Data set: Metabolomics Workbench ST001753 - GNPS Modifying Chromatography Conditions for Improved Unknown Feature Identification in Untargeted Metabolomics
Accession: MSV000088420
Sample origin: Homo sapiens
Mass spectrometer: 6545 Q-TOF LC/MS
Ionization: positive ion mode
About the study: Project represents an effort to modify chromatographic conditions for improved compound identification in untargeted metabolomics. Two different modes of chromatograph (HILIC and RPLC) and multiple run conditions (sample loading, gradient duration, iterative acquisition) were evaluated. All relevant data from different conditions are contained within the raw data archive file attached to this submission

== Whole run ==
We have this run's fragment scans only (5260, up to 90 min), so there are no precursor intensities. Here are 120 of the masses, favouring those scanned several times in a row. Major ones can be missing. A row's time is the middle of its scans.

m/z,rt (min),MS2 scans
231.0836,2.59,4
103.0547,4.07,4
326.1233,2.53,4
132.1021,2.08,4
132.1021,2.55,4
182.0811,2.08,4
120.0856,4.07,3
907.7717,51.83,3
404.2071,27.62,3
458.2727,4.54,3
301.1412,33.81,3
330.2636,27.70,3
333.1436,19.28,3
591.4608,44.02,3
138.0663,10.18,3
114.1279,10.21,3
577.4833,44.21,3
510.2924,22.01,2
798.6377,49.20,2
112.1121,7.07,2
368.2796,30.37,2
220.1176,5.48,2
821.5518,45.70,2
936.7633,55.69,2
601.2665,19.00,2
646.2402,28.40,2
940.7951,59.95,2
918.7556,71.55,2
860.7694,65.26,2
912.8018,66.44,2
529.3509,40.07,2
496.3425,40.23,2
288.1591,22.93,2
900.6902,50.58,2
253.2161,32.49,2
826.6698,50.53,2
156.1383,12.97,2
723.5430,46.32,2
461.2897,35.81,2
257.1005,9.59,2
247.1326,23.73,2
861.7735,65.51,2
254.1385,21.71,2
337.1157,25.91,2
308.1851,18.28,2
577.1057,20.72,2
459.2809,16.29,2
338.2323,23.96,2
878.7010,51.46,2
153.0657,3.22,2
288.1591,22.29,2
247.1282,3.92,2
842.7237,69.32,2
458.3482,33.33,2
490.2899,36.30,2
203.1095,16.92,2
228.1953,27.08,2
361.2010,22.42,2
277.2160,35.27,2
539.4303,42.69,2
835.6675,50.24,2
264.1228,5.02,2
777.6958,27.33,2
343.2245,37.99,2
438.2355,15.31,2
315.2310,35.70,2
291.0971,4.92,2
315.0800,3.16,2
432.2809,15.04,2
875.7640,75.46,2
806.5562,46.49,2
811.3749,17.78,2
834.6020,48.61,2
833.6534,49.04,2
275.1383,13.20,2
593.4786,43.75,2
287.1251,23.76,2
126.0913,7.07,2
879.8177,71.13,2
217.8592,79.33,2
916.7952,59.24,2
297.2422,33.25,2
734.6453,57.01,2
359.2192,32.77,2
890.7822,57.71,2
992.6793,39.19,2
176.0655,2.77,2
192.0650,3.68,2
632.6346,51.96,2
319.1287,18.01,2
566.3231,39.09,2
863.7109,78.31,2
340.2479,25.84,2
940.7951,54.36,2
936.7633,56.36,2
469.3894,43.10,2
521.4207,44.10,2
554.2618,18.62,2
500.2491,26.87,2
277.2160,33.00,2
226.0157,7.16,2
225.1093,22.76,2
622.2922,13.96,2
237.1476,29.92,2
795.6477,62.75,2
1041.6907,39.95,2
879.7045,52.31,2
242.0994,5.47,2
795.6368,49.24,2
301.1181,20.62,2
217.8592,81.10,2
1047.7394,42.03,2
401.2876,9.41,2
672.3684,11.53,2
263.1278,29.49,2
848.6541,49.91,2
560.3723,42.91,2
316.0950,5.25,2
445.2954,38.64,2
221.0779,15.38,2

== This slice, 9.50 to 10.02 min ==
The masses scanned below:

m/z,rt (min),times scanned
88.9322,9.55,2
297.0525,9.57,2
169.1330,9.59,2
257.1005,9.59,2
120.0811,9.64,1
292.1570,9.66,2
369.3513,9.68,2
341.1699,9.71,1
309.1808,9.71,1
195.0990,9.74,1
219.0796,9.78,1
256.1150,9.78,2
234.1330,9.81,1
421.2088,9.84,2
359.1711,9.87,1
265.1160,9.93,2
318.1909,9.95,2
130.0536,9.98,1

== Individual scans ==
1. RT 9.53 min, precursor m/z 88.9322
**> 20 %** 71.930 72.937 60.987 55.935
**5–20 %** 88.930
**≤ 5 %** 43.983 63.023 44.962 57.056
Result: Reads as inorganic or metal-containing ion. Estimated probability 0.80.

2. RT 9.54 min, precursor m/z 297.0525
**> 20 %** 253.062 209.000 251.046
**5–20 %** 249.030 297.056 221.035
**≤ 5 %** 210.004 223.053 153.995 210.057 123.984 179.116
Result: Neutral losses: CO2 to 253.062, CH2O2 to 251.046. No confident formula. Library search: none.

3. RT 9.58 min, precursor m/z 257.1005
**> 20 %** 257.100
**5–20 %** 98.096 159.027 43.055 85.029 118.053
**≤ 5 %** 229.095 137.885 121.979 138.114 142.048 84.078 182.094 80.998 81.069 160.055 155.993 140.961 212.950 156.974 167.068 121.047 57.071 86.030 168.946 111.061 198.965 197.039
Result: Peaks explained: 159.027 C5H4N4NaO+, 98.096 C6H12N+, 81.069 C6H9+, 43.055 C3H7+. Ion formula probably C11H14N4NaO2+. Estimated probability 0.54.

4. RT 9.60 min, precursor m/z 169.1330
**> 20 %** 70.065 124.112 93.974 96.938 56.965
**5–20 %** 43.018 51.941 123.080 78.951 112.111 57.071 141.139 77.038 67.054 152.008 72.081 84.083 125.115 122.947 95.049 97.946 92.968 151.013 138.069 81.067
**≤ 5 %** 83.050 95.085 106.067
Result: Neutral losses: CH3NO to 124.112. The ion is C9H17N2O+. This scan alone may not settle the call. Estimated probability 0.97.
Chance of each structure for C9H16N2O [M+H]+: CC1(C)CNC(=O)C2CCCN21 0.07; CC1(C)CN2CCCC2C(=O)N1 (in silico) 0.07; CC(C)C1NC(=O)C2CCCN21 (in silico) 0.03; other 0.83

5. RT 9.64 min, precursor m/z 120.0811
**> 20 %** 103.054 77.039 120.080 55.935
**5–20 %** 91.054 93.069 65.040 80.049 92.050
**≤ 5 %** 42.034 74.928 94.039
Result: Assigned ions: 103.054 C8H7+, 93.069 C7H9+, 91.054 C7H7+, 77.039 C6H5+. The ion is C8H10N+. Estimated probability 1.00.

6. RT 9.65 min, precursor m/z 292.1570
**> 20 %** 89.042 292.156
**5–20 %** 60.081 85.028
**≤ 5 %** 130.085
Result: Peaks explained: 89.042 C4H9S+, 85.028 C4H5O2+, 60.081 C3H10N+. Ion formula probably C13H26NO4S+. Estimated probability 0.78.

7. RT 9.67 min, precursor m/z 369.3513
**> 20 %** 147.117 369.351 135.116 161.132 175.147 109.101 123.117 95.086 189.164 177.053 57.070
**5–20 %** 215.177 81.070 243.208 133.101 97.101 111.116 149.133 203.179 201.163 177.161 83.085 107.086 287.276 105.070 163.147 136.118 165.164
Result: Assigned product ions: 147.117 C11H15+, 135.116 C10H15+. The ion is C27H45+. Estimated probability 1.00.

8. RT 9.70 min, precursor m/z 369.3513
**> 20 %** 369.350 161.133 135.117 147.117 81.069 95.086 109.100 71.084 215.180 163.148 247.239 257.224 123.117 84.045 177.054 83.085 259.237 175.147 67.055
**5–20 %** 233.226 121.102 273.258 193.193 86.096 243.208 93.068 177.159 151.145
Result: Formula only (level 4): ion C27H45+; adduct uncertain.

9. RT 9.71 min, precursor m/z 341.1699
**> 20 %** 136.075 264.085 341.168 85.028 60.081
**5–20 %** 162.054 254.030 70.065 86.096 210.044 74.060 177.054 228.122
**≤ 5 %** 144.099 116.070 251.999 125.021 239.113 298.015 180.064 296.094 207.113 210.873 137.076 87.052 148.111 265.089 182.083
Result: Low-mass fragments fit 136.075 C8H10NO+, 86.096 C5H12N+, 85.028 C4H5O2+, 70.065 C4H8N+, 60.081 C3H10N+. No confident formula. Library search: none.

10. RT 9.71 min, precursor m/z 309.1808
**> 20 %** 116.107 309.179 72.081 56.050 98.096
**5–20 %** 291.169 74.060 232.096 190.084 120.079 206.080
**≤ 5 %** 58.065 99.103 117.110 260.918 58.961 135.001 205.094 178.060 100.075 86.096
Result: Fragments: 116.107 C6H14NO+, 98.096 C6H12N+, 72.081 C4H10N+, 56.050 C3H6N+. C16H24N2O4, seen as [M+H]+. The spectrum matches Diacetolol, CC(=O)Nc1ccc(OCC(O)CNC(C)C)c(C(C)=O)c1 (MSI level 2).

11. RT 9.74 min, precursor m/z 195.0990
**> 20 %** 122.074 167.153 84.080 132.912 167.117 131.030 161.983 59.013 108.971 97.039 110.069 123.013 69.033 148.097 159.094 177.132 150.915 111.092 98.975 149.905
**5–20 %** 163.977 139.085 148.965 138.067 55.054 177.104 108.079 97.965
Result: Low-mass fragments fit 148.097 C6H14NO3+, 55.054 C4H7+. No confident formula. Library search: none.

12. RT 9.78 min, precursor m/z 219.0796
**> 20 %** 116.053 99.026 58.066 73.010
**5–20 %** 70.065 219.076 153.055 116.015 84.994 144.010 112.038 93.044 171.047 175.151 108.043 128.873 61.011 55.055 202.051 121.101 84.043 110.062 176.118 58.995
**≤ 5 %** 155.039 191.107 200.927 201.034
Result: Fragments: 116.053 C5H10NS+, 99.026 C5H7S+. C8H15N2O3S+; most likely C8H14N2O3S as [M+H]+. No structure assigned. Estimated probability 0.93. Likely class: Carboxylic acids and derivatives.
Chance of each structure for C8H14N2O3S [M+H]+: CC1(C)NC(C(=O)NCC(=O)O)CS1 (in silico) 0.11; CCC1NC(C(=O)NCC(=O)O)CS1 (in silico) 0.06; C=CCSCC(N)C(=O)NCC(=O)O (in silico) 0.03; other 0.80

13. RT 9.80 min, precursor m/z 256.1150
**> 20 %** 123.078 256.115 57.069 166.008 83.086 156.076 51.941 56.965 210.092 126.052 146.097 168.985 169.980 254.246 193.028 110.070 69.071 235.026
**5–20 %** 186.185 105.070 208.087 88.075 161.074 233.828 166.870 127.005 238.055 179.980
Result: Low-mass fragments fit 146.097 C10H12N+, 105.070 C8H9+, 88.075 C4H10NO+, 83.086 C6H11+, 57.069 C4H9+. No confident formula. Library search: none.

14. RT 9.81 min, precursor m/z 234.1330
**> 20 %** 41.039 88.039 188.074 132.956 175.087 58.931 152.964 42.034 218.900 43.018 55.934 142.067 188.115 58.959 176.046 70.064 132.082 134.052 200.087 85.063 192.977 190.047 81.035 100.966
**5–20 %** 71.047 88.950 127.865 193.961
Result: Assigned ions: 88.039 C3H6NO2+, 43.018 C2H3O+, 42.034 C2H4N+, 41.039 C3H5+. Ion formula probably C10H20NO5+. Some main peaks are unassigned, so the spectrum may be mixed.

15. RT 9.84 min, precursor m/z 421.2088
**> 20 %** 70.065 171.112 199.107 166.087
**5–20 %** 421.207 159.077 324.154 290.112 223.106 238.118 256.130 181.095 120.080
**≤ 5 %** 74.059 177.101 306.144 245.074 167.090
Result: Fragment formulas: 171.112 C8H15N2O2+, 70.065 C4H8N+. C20H29N4O6+; most likely C20H28N4O6 as [M+H]+. No structure assigned. Estimated probability 0.98. Likely class: Polypeptides.
Chance of each structure for C20H28N4O6 [M+H]+: CC(O)C(NC(=O)C1CCCN1)C(=O)NCC(=O)NC(Cc1ccccc1)C(=O)O (in silico) 0.22; other 0.78

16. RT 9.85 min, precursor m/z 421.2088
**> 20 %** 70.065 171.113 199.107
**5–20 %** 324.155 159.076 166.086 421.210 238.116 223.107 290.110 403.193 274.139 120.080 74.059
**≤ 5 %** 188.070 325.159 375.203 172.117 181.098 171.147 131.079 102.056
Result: C20H29N4O6+; most likely C20H28N4O6 as [M+H]+. No structure assigned. Estimated probability 0.97. Likely class: Polypeptides.
Chance of each structure for C20H28N4O6 [M+H]+: CC(O)C(NC(=O)C1CCCN1)C(=O)NCC(=O)NC(Cc1ccccc1)C(=O)O (in silico) 0.22; other 0.78

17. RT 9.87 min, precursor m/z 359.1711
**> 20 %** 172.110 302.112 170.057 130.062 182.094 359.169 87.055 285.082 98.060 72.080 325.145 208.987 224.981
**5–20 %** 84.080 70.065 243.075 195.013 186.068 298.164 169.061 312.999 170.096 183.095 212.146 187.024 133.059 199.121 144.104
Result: Low-mass fragments fit 98.060 C5H8NO+, 87.055 C3H7N2O+, 84.080 C5H10N+, 72.080 C4H10N+, 70.065 C4H8N+. No confident formula. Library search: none.

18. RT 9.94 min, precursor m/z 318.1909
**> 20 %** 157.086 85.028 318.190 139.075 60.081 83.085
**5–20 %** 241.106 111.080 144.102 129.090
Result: Peaks explained: 241.106 C12H17O5+, 157.086 C8H13O3+, 139.075 C8H11O2+, 85.028 C4H5O2+, 83.085 C6H11+, 60.081 C3H10N+. Lipid: CAR 8:1;O2 (C15H27NO6, [M+H]+). Only the carbons, unsaturation and extra oxygens of the chain are known.

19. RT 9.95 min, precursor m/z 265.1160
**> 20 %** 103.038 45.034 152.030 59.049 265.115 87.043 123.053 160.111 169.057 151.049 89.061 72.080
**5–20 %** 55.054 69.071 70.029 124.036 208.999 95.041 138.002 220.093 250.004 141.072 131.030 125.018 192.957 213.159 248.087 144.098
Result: Fragment formulas: 123.053 C4H8N2NaO+, 103.038 C4H7O3+, 59.049 C3H7O+, 45.034 C2H5O+. Ion formula probably C11H18N2NaO4+. Estimated probability 0.56. Likely class: Carboxylic acids and derivatives.

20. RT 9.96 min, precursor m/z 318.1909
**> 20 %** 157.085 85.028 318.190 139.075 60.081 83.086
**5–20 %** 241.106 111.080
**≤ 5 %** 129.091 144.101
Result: Peaks explained: 157.085 C8H13O3+, 139.075 C8H11O2+, 85.028 C4H5O2+, 60.081 C3H10N+. [M+H]+ of CAR 8:1;O2, C15H27NO6 (rule-based lipid annotation). The places of the oxygens and of any double bond are not determined.

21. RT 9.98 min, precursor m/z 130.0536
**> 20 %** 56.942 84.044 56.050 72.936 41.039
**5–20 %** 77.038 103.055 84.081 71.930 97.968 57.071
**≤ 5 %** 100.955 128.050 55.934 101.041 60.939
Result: No confident formula. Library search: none.

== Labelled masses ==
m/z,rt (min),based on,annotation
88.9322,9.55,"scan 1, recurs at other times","probably an inorganic or metal-containing ion (perhaps background, or a peak's tail)"
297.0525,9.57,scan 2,unknown
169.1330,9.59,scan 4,probably C9H17N2O+
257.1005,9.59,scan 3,tentatively C11H14N4NaO2+
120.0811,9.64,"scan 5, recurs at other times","C8H10N+ (perhaps background, or a peak's tail)"
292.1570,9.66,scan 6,tentatively C13H26NO4S+
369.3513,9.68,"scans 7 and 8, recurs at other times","C27H45+ (perhaps background, or a peak's tail)"
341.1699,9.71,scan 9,unknown
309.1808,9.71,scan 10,"putatively Diacetolol, C16H24N2O4 [M+H]+"
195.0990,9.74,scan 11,unknown
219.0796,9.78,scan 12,probably C8H14N2O3S [M+H]+
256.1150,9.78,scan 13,unknown
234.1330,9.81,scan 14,tentatively C10H20NO5+ (the spectrum may be mixed)
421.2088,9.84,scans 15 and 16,probably C20H28N4O6 [M+H]+
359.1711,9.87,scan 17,unknown
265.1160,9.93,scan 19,tentatively C11H18N2NaO4+
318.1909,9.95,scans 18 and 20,"CAR 8:1;O2, C15H27NO6 [M+H]+"
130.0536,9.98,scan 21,unknown